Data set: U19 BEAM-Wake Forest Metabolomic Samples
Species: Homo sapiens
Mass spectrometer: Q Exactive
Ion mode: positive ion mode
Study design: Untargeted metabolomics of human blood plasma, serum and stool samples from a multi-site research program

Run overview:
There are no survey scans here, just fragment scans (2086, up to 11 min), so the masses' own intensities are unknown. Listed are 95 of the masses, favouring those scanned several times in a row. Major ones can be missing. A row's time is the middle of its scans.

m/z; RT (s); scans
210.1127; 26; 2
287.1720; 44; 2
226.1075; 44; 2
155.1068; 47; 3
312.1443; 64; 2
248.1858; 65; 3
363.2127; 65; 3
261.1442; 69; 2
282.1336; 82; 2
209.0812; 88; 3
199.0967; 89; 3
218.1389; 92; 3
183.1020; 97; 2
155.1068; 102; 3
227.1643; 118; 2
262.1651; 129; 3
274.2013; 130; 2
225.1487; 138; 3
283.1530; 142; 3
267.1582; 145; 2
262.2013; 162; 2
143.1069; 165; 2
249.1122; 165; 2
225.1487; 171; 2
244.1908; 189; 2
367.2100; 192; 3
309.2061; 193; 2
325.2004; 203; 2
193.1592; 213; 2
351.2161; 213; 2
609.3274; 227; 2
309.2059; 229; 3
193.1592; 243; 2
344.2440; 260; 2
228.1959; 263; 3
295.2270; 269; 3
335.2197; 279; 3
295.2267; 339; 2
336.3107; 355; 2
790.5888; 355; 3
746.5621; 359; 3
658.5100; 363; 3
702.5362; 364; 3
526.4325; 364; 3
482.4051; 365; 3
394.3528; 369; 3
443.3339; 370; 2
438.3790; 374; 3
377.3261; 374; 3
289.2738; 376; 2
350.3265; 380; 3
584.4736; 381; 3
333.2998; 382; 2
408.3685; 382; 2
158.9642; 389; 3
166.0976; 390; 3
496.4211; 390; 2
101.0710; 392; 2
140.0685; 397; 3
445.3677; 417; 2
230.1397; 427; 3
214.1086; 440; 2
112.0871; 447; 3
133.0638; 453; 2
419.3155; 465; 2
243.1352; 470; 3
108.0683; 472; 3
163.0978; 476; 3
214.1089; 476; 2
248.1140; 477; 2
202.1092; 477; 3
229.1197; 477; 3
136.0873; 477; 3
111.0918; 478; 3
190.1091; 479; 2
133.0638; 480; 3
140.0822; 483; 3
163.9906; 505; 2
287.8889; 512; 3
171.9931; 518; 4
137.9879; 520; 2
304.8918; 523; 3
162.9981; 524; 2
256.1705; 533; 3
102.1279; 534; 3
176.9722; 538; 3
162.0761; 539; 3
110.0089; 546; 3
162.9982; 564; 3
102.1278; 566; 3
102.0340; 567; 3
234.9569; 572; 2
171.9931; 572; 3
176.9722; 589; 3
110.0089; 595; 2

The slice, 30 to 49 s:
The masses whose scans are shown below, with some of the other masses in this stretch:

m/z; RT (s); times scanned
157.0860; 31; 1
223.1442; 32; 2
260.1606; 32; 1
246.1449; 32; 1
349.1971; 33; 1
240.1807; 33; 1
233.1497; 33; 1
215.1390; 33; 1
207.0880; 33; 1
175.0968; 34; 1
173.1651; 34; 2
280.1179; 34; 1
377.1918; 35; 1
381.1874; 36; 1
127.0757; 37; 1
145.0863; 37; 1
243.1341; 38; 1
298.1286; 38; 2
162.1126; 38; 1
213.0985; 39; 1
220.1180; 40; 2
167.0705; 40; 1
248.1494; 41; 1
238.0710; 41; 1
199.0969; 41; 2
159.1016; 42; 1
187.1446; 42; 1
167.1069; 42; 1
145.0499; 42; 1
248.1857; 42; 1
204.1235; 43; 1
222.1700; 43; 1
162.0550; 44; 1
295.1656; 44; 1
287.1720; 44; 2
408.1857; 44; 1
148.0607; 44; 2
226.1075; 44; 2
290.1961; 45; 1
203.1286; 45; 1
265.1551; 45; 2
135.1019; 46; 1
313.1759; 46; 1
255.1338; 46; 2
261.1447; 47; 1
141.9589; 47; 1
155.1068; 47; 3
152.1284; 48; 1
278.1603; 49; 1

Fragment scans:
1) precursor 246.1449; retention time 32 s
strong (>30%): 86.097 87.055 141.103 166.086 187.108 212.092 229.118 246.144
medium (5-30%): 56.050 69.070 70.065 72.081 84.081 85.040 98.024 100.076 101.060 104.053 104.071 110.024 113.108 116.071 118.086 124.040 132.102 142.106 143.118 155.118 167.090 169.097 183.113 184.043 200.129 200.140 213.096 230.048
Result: Ion C10H20N3O4+, likely [M+H]+ of C10H19N3O4; structure open. Estimated probability 0.96. Likely class: Carboxylic acids and derivatives.
Possible structures for C10H19N3O4 [M+H]+ (probability): Asparaginyl-Isoleucine, CCC(C)C(NC(=O)C(N)CC(N)=O)C(=O)O 0.18; Asn-Leu, CC(C)CC(NC(=O)C(N)CC(N)=O)C(=O)O 0.04; none of these 0.78
Peak assignments: 56.050 C3H6N+; 69.070 C5H9+; 70.065 C4H8N+; 72.081 C4H10N+; 84.081 C5H10N+; 85.040 C3H5N2O+; 86.097 C5H12N+; 87.055 C3H7N2O+; 98.024 C4H4NO2+; 100.076 C5H10NO+; 101.060 C5H9O2+; 104.071 C4H10NO2+; 110.024 C5H4NO2+; 113.108 C6H13N2+; 116.071 C5H10NO2+; 118.086 C5H12NO2+; 124.040 C6H6NO2+; 132.102 C6H14NO2+; 141.103 C7H13N2O+; 143.118 C7H15N2O+; 155.118 C8H15N2O+ (loss of C2H5NO3); 166.086 C9H12NO2+; 169.097 C8H13N2O2+ (loss of C2H7NO2); 183.113 C9H15N2O2+ (loss of CH5NO2); 187.108 C8H15N2O3+ (loss of C2H5NO); 200.140 C9H18N3O2+ (loss of CH2O2); 229.118 C10H17N2O4+ (loss of NH3); 246.144 precursor

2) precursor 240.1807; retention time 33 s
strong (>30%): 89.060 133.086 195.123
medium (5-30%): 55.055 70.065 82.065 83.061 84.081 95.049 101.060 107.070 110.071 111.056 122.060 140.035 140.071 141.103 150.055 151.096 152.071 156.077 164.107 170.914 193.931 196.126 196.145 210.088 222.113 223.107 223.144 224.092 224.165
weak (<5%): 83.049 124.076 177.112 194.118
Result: Ion C10H26NO5+, likely [M+NH4]+ of C10H22O5; structure open. Estimated probability 0.88. Likely class: Organooxygen compounds. A better scan would help confirm this.
Possible structures for C10H22O5 [M+NH4]+ (probability): 3,6,9,12-Tetraoxatetradecan-1-ol, CCOCCOCCOCCOCCO 0.39; none of these 0.61
Peak assignments: 55.055 C4H7+; 83.049 C5H7O+; 89.060 C4H9O2+; 95.049 C6H7O+; 101.060 C5H9O2+; 107.070 C4H11O3+; 151.096 C6H15O4+ (loss of C4H11NO); 177.112 C8H17O4+; 195.123 C8H19O5+ (loss of C2H7N)

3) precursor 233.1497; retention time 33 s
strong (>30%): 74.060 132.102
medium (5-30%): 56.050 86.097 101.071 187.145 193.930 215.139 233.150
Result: Ion C10H21N2O4+, likely [M+H]+ of C10H20N2O4; structure open. Estimated probability 0.98. Likely class: Carboxylic acids and derivatives.
Peak assignments: 56.050 C3H6N+; 74.060 C3H8NO+; 86.097 C5H12N+; 101.071 C4H9N2O+; 132.102 C6H14NO2+; 187.145 C9H19N2O2+ (loss of CH2O2); 215.139 C10H19N2O3+ (loss of H2O); 233.150 precursor

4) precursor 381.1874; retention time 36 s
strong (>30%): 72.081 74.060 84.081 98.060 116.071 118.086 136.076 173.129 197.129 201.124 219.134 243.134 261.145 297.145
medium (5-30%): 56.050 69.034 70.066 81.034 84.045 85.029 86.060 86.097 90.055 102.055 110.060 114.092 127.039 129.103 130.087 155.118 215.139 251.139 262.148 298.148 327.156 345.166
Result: Ion C15H29N2O9+, likely [M+H]+ of C15H28N2O9; structure open. Estimated probability 0.84.
Peak assignments: 56.050 C3H6N+; 69.034 C4H5O+; 70.066 C4H8N+; 72.081 C4H10N+; 74.060 C3H8NO+; 81.034 C5H5O+; 84.045 C4H6NO+; 84.081 C5H10N+; 85.029 C4H5O2+; 86.060 C4H8NO+; 86.097 C5H12N+; 90.055 C3H8NO2+; 98.060 C5H8NO+; 102.055 C4H8NO2+; 110.060 C6H8NO+; 114.092 C6H12NO+; 116.071 C5H10NO2+; 118.086 C5H12NO2+; 127.039 C6H7O3+; 129.103 C6H13N2O+; 130.087 C6H12NO2+; 136.076 C8H10NO+; 155.118 C8H15N2O+; 173.129 C8H17N2O2+; 197.129 C10H17N2O2+; 201.124 C9H17N2O3+; 215.139 C10H19N2O3+; 219.134 C9H19N2O4+; 243.134 C11H19N2O4+; 251.139 C13H19N2O3+; 261.145 C11H21N2O5+; 297.145 C14H21N2O5+; 327.156 C15H23N2O6+ (loss of 3 H2O); 345.166 C15H25N2O7+ (loss of 2 H2O)

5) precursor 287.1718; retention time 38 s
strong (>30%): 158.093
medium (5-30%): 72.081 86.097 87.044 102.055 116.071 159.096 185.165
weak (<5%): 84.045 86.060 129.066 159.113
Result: Best ion formula, uncertain: C12H23N4O4+. This ion alone may not settle the call. Estimated probability 0.74.
Peak assignments: 72.081 C4H10N+; 84.045 C4H6NO+; 86.060 C4H8NO+; 86.097 C5H12N+; 87.044 C4H7O2+; 102.055 C4H8NO2+; 116.071 C5H10NO2+; 129.066 C5H9N2O2+; 158.093 C6H12N3O2+; 159.113 C7H15N2O2+; 185.165 C10H21N2O+

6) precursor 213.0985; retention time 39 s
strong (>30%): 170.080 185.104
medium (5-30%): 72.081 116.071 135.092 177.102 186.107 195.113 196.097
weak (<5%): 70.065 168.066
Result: Tentatively CN(C=O)c1c(N)n(C)c(=O)n(C)c1=O (C8H12N4O3, [M+H]+). Estimated probability 0.60. Likely class: Diazines.
Possible structures for C8H12N4O3 [M+H]+ (probability): CN(C=O)c1c(N)n(C)c(=O)n(C)c1=O 0.60; none of these 0.40
Peak assignments: 70.065 C4H8N+; 72.081 C4H10N+; 116.071 C5H10NO2+ (loss of C3H3N3O); 170.080 C6H10N4O2+•; 185.104 C7H13N4O2+ (loss of CO)

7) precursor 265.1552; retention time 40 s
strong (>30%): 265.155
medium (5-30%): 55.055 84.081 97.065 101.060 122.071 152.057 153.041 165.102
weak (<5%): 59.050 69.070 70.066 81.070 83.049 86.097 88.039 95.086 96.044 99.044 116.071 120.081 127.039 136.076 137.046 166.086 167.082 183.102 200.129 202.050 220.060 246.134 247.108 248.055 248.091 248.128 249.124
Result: The ion is C14H21N2O3+. A better scan would help confirm this. Estimated probability 0.92.
Peak assignments: 55.055 C4H7+; 59.050 C3H7O+; 69.070 C5H9+; 70.066 C4H8N+; 81.070 C6H9+; 83.049 C5H7O+; 84.081 C5H10N+; 86.097 C5H12N+; 88.039 C3H6NO2+; 95.086 C7H11+; 96.044 C5H6NO+; 97.065 C6H9O+; 99.044 C5H7O2+; 101.060 C5H9O2+; 116.071 C5H10NO2+; 120.081 C8H10N+; 127.039 C6H7O3+; 136.076 C8H10NO+; 165.102 C9H13N2O+; 166.086 C9H12NO2+ (loss of C5H9NO); 167.082 C8H11N2O2+ (loss of C6H10O); 183.102 C10H15O3+ (loss of C4H6N2); 200.129 C10H18NO3+ (loss of C4H3N); 248.128 C14H18NO3+ (loss of NH3); 249.124 C13H17N2O3+ (loss of CH4); 265.155 precursor

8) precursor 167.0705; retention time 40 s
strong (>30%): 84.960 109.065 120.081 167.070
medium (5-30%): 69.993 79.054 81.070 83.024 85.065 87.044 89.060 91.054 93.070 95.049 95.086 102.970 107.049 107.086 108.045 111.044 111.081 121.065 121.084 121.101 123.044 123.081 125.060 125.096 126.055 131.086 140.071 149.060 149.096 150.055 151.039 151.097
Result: Losses from the precursor: H2O to 149.060, CO2 to 123.081, C2H2O3 to 93.070, C3H2O3 to 81.070. By mass alone: 126.055 C6H8NO2+, 125.060 C7H9O2+, 123.081 C8H11O+, 123.044 C7H7O2+, 121.065 C8H9O+, 111.081 C7H11O+, 111.044 C6H7O2+, 109.065 C7H9O+, 108.045 C6H6NO+, 107.086 C8H11+, 107.049 C7H7O+, 95.086 C7H11+, 95.049 C6H7O+, 93.070 C7H9+, 91.054 C7H7+, 89.060 C4H9O2+, 87.044 C4H7O2+, 85.065 C5H9O+, 81.070 C6H9+, 79.054 C6H7+. No confident formula. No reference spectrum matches.

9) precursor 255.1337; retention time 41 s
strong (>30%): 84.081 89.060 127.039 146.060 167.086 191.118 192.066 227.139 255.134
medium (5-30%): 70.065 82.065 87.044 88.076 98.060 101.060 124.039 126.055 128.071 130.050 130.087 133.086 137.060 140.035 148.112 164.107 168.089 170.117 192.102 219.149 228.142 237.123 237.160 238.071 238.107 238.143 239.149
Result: Best ion formula, uncertain: C12H19N2O4+. A better scan would help confirm this. Estimated probability 0.87.
Peak assignments: 70.065 C4H8N+; 82.065 C5H8N+; 84.081 C5H10N+; 87.044 C4H7O2+; 88.076 C4H10NO+; 89.060 C4H9O2+; 98.060 C5H8NO+; 101.060 C5H9O2+; 124.039 C6H6NO2+; 126.055 C6H8NO2+; 127.039 C6H7O3+; 128.071 C6H10NO2+; 130.050 C5H8NO3+; 130.087 C6H12NO2+; 133.086 C6H13O3+; 137.060 C8H9O2+; 140.035 C6H6NO3+; 146.060 C9H8NO+; 148.112 C10H14N+; 164.107 C10H14NO+ (loss of C2H5NO3); 170.117 C9H16NO2+ (loss of C3H3NO2); 191.118 C11H15N2O+ (loss of CH2O2 + H2O); 192.066 C10H10NO3+; 192.102 C11H14NO2+ (loss of CH5NO2); 227.139 C11H19N2O3+ (loss of CO); 237.123 C12H17N2O3+ (loss of H2O); 238.107 C12H16NO4+ (loss of NH3); 255.134 precursor

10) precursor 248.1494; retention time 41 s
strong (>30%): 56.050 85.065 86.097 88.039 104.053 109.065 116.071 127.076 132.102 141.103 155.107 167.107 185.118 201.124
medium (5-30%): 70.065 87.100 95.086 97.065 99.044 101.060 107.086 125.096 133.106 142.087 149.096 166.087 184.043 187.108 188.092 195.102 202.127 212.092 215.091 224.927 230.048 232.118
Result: Best ion formula, uncertain: C11H22NO5+. Estimated probability 0.81.
Peak assignments: 85.065 C5H9O+; 95.086 C7H11+; 97.065 C6H9O+; 99.044 C5H7O2+; 101.060 C5H9O2+; 107.086 C8H11+; 109.065 C7H9O+; 125.096 C8H13O+; 127.076 C7H11O2+; 149.096 C10H13O+; 155.107 C9H15O2+ (loss of C2H7NO3); 166.087 C9H12NO2+; 167.107 C10H15O2+; 185.118 C10H17O3+ (loss of CH5NO2); 188.092 C8H14NO4+ (loss of C3H8O); 195.102 C11H15O3+ (loss of 2 H2O + NH3); 232.118 C10H18NO5+ (loss of CH4)

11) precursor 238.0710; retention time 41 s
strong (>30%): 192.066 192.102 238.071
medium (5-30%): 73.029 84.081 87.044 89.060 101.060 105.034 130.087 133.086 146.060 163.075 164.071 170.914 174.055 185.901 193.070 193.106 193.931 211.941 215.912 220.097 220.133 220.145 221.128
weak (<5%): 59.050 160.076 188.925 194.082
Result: Ion C11H12NO5+, likely [M+H]+ of C11H11NO5; structure open. Estimated probability 0.86.
Peak assignments: 59.050 C3H7O+; 73.029 C3H5O2+; 87.044 C4H7O2+; 101.060 C5H9O2+; 105.034 C7H5O+; 146.060 C9H8NO+ (loss of C2H4O4); 160.076 C10H10NO+ (loss of CH2O4); 163.075 C10H11O2+ (loss of CHNO3); 164.071 C9H10NO2+ (loss of C2H2O3); 174.055 C10H8NO2+ (loss of CH2O2 + H2O); 192.066 C10H10NO3+ (loss of CH2O2); 194.082 C10H12NO3+ (loss of CO2); 238.071 precursor

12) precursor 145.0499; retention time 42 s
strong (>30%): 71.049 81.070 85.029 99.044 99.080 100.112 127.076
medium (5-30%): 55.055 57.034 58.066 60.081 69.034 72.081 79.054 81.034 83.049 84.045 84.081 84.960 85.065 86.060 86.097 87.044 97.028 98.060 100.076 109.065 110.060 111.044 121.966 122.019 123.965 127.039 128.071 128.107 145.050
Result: Losses from the precursor: H2O to 127.039, CH2O2 to 99.044, C2H4O2 to 85.029, C2H2O3 to 71.049. By mass alone: 127.039 C6H7O3+, 111.044 C6H7O2+, 110.060 C6H8NO+, 99.044 C5H7O2+, 97.028 C5H5O2+, 87.044 C4H7O2+, 85.065 C5H9O+, 85.029 C4H5O2+, 84.045 C4H6NO+, 83.049 C5H7O+, 81.034 C5H5O+, 79.054 C6H7+, 71.049 C4H7O+, 69.034 C4H5O+, 57.034 C3H5O+, 55.055 C4H7+. No confident formula. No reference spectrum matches.

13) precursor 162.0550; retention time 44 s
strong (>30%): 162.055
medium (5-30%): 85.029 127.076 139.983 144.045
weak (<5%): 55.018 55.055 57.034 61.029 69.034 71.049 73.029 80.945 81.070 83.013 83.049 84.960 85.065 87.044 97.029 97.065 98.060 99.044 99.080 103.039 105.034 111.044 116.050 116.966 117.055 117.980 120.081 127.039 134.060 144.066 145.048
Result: Losses from the precursor: H2O to 144.045, CO to 134.060, CH2O2 to 116.050. By mass alone: 116.050 C8H6N+, 99.080 C6H11O+, 98.060 C5H8NO+, 97.065 C6H9O+, 85.065 C5H9O+, 83.049 C5H7O+, 83.013 C4H3O2+, 69.034 C4H5O+, 61.029 C2H5O2+, 57.034 C3H5O+, 55.055 C4H7+, 55.018 C3H3O+. No confident formula. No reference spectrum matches.

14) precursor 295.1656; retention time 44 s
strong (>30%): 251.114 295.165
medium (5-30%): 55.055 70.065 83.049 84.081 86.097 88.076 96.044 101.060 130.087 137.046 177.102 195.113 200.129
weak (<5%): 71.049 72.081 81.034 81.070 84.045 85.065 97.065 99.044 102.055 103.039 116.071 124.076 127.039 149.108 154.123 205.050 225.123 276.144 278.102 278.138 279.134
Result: The ion is C15H23N2O4+. Estimated probability 0.96. Likely class: Carboxylic acids and derivatives.
Possible structures for C15H23N2O4 [M]+ (probability): CC(C)C(NC(=O)CCCC[n+]1cccc(O)c1)C(=O)O (in silico) 0.13; none of these 0.87
Peak assignments: 55.055 C4H7+; 70.065 C4H8N+; 71.049 C4H7O+; 72.081 C4H10N+; 81.034 C5H5O+; 81.070 C6H9+; 83.049 C5H7O+; 84.045 C4H6NO+; 84.081 C5H10N+; 85.065 C5H9O+; 86.097 C5H12N+; 88.076 C4H10NO+; 96.044 C5H6NO+; 97.065 C6H9O+; 99.044 C5H7O2+; 101.060 C5H9O2+; 102.055 C4H8NO2+; 103.039 C4H7O3+; 116.071 C5H10NO2+; 124.076 C7H10NO+; 127.039 C6H7O3+; 130.087 C6H12NO2+; 149.108 C9H13N2+; 154.123 C9H16NO+; 177.102 C10H13N2O+; 195.113 C10H15N2O2+; 200.129 C10H18NO3+ (loss of C5H5NO); 225.123 C11H17N2O3+ (loss of C4H6O); 278.138 C15H20NO4+ (loss of NH3); 279.134 C14H19N2O4+ (loss of CH4); 295.165 precursor

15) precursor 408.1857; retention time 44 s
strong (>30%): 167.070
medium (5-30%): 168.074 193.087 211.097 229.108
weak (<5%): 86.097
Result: [M+NH4]+ of C17H26O10; a weak lead is COc1cc(CC(O)CO)cc(OC)c1OC1OC(CO)C(O)C(O)C1O or something close to it. Estimated probability 0.52.
Peak assignments: 167.070 C9H11O3+; 193.087 C11H13O3+; 211.097 C11H15O4+; 229.108 C11H17O5+

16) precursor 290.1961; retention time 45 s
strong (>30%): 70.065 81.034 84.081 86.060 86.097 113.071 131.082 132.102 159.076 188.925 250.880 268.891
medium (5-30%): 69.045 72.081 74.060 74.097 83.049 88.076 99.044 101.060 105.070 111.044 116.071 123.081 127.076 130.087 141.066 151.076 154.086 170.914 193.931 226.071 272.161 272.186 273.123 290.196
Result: Best ion formula, uncertain: C14H28NO5+. The call may need more than this one scan. Estimated probability 0.59.
Peak assignments: 81.034 C5H5O+; 83.049 C5H7O+; 99.044 C5H7O2+; 101.060 C5H9O2+; 105.070 C8H9+; 111.044 C6H7O2+; 123.081 C8H11O+; 127.076 C7H11O2+; 151.076 C9H11O2+; 154.086 C8H12NO2+; 272.186 C14H26NO4+ (loss of H2O); 290.196 precursor

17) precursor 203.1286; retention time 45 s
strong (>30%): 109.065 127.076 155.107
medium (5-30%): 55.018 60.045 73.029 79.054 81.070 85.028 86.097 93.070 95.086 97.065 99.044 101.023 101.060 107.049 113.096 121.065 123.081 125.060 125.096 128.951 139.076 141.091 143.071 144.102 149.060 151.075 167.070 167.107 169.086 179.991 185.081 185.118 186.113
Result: Losses from the precursor: 2 H2O to 167.107. By mass alone: 155.107 C9H15O2+, 144.102 C7H14NO2+, 143.071 C7H11O3+, 141.091 C8H13O2+, 127.076 C7H11O2+, 125.096 C8H13O+, 113.096 C7H13O+, 101.060 C5H9O2+, 101.023 C4H5O3+, 99.044 C5H7O2+, 97.065 C6H9O+, 95.086 C7H11+, 86.097 C5H12N+, 85.028 C4H5O2+, 81.070 C6H9+, 73.029 C3H5O2+, 55.018 C3H3O+. No confident formula. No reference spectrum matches.

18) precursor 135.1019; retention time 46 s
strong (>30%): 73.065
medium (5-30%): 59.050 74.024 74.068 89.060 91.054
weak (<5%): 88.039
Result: [M+H]+ of C6H14O3; a weak lead is 2-(2-Ethoxyethoxy)ethanol, CCOCCOCCO or something close to it. Estimated probability 0.52. Likely class: Organooxygen compounds.
Possible structures for C6H14O3 [M+H]+ (probability): 2-(2-Ethoxyethoxy)ethanol, CCOCCOCCO 0.46; none of these 0.54
Peak assignments: 59.050 C3H7O+ (loss of C3H8O2); 73.065 C4H9O+ (loss of C2H6O2); 89.060 C4H9O2+ (loss of C2H6O)

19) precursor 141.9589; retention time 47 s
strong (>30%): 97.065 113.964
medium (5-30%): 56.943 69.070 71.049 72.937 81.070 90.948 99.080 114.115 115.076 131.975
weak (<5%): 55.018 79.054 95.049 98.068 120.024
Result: Likely iron adduct ion: FeC3H4NO2+. Estimated probability 0.97.

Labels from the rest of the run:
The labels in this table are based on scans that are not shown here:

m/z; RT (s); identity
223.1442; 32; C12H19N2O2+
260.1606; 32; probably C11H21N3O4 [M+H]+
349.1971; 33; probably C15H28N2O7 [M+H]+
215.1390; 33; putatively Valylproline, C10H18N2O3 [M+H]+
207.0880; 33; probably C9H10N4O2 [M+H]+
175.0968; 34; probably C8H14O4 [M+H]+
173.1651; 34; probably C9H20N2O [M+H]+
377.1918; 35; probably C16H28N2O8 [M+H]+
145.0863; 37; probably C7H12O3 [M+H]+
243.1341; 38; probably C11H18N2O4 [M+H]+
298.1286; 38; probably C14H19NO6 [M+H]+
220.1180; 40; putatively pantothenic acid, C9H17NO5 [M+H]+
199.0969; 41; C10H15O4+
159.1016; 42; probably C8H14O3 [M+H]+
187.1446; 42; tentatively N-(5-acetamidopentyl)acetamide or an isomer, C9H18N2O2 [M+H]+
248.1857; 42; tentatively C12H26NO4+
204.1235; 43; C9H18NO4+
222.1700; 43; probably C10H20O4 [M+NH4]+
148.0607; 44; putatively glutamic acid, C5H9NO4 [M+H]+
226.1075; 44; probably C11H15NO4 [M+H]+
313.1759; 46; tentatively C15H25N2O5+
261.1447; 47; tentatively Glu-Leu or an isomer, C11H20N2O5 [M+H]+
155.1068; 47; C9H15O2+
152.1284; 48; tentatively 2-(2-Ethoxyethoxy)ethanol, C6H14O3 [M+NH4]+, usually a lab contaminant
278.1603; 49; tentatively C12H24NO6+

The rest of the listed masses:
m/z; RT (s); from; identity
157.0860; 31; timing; probably [M+H-H2O]+ of the molecule that gives 175.0968 (C8H14O4)
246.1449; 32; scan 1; probably C10H19N3O4 [M+H]+
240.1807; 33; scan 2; probably C10H22O5 [M+NH4]+
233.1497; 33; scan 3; probably C10H20N2O4 [M+H]+
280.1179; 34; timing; probably [M+H-H2O]+ of the molecule that gives 298.1286 (C14H19NO6)
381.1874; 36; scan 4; probably C15H28N2O9 [M+H]+
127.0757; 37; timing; probably [M+H-H2O]+ of the molecule that gives 145.0863 (C7H12O3)
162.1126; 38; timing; probably [M+NH4]+ of the molecule that gives 145.0863 (C7H12O3)
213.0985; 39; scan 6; tentatively CN(C=O)c1c(N)n(C)c(=O)n(C)c1=O, C8H12N4O3 [M+H]+
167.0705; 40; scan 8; unknown
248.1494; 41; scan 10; tentatively C11H22NO5+
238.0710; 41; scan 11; probably C11H11NO5 [M+H]+
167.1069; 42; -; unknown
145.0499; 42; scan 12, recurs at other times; unknown (perhaps background, or a peak's tail)
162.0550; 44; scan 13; unknown
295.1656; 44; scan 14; C15H23N2O4+
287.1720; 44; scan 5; tentatively C12H23N4O4+
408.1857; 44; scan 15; tentatively COc1cc(CC(O)CO)cc(OC)c1OC1OC(CO)C(O)C(O)C1O or an isomer, C17H26O10 [M+NH4]+
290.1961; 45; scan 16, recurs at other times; tentatively C14H28NO5+ (perhaps background, or a peak's tail)
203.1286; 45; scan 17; unknown
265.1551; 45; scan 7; probably C14H21N2O3+
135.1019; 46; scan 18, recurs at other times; tentatively 2-(2-Ethoxyethoxy)ethanol or an isomer, C6H14O3 [M+H]+, usually a lab contaminant (perhaps background, or a peak's tail)
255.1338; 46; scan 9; tentatively C12H19N2O4+
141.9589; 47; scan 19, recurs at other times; probably an iron adduct ion (perhaps background, or a peak's tail)

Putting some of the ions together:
- At 34 s, 2 masses probably come from one molecule, C8H14O4: 175.0968 [M+H]+ and 157.0860 [M+H-H2O]+.
- At 37 s, 3 masses probably come from one molecule, C7H12O3: 145.0863 [M+H]+, 162.1126 [M+NH4]+ and 127.0757 [M+H-H2O]+.
- At 38 s, 2 masses probably come from one molecule, C14H19NO6: 298.1286 [M+H]+ and 280.1179 [M+H-H2O]+.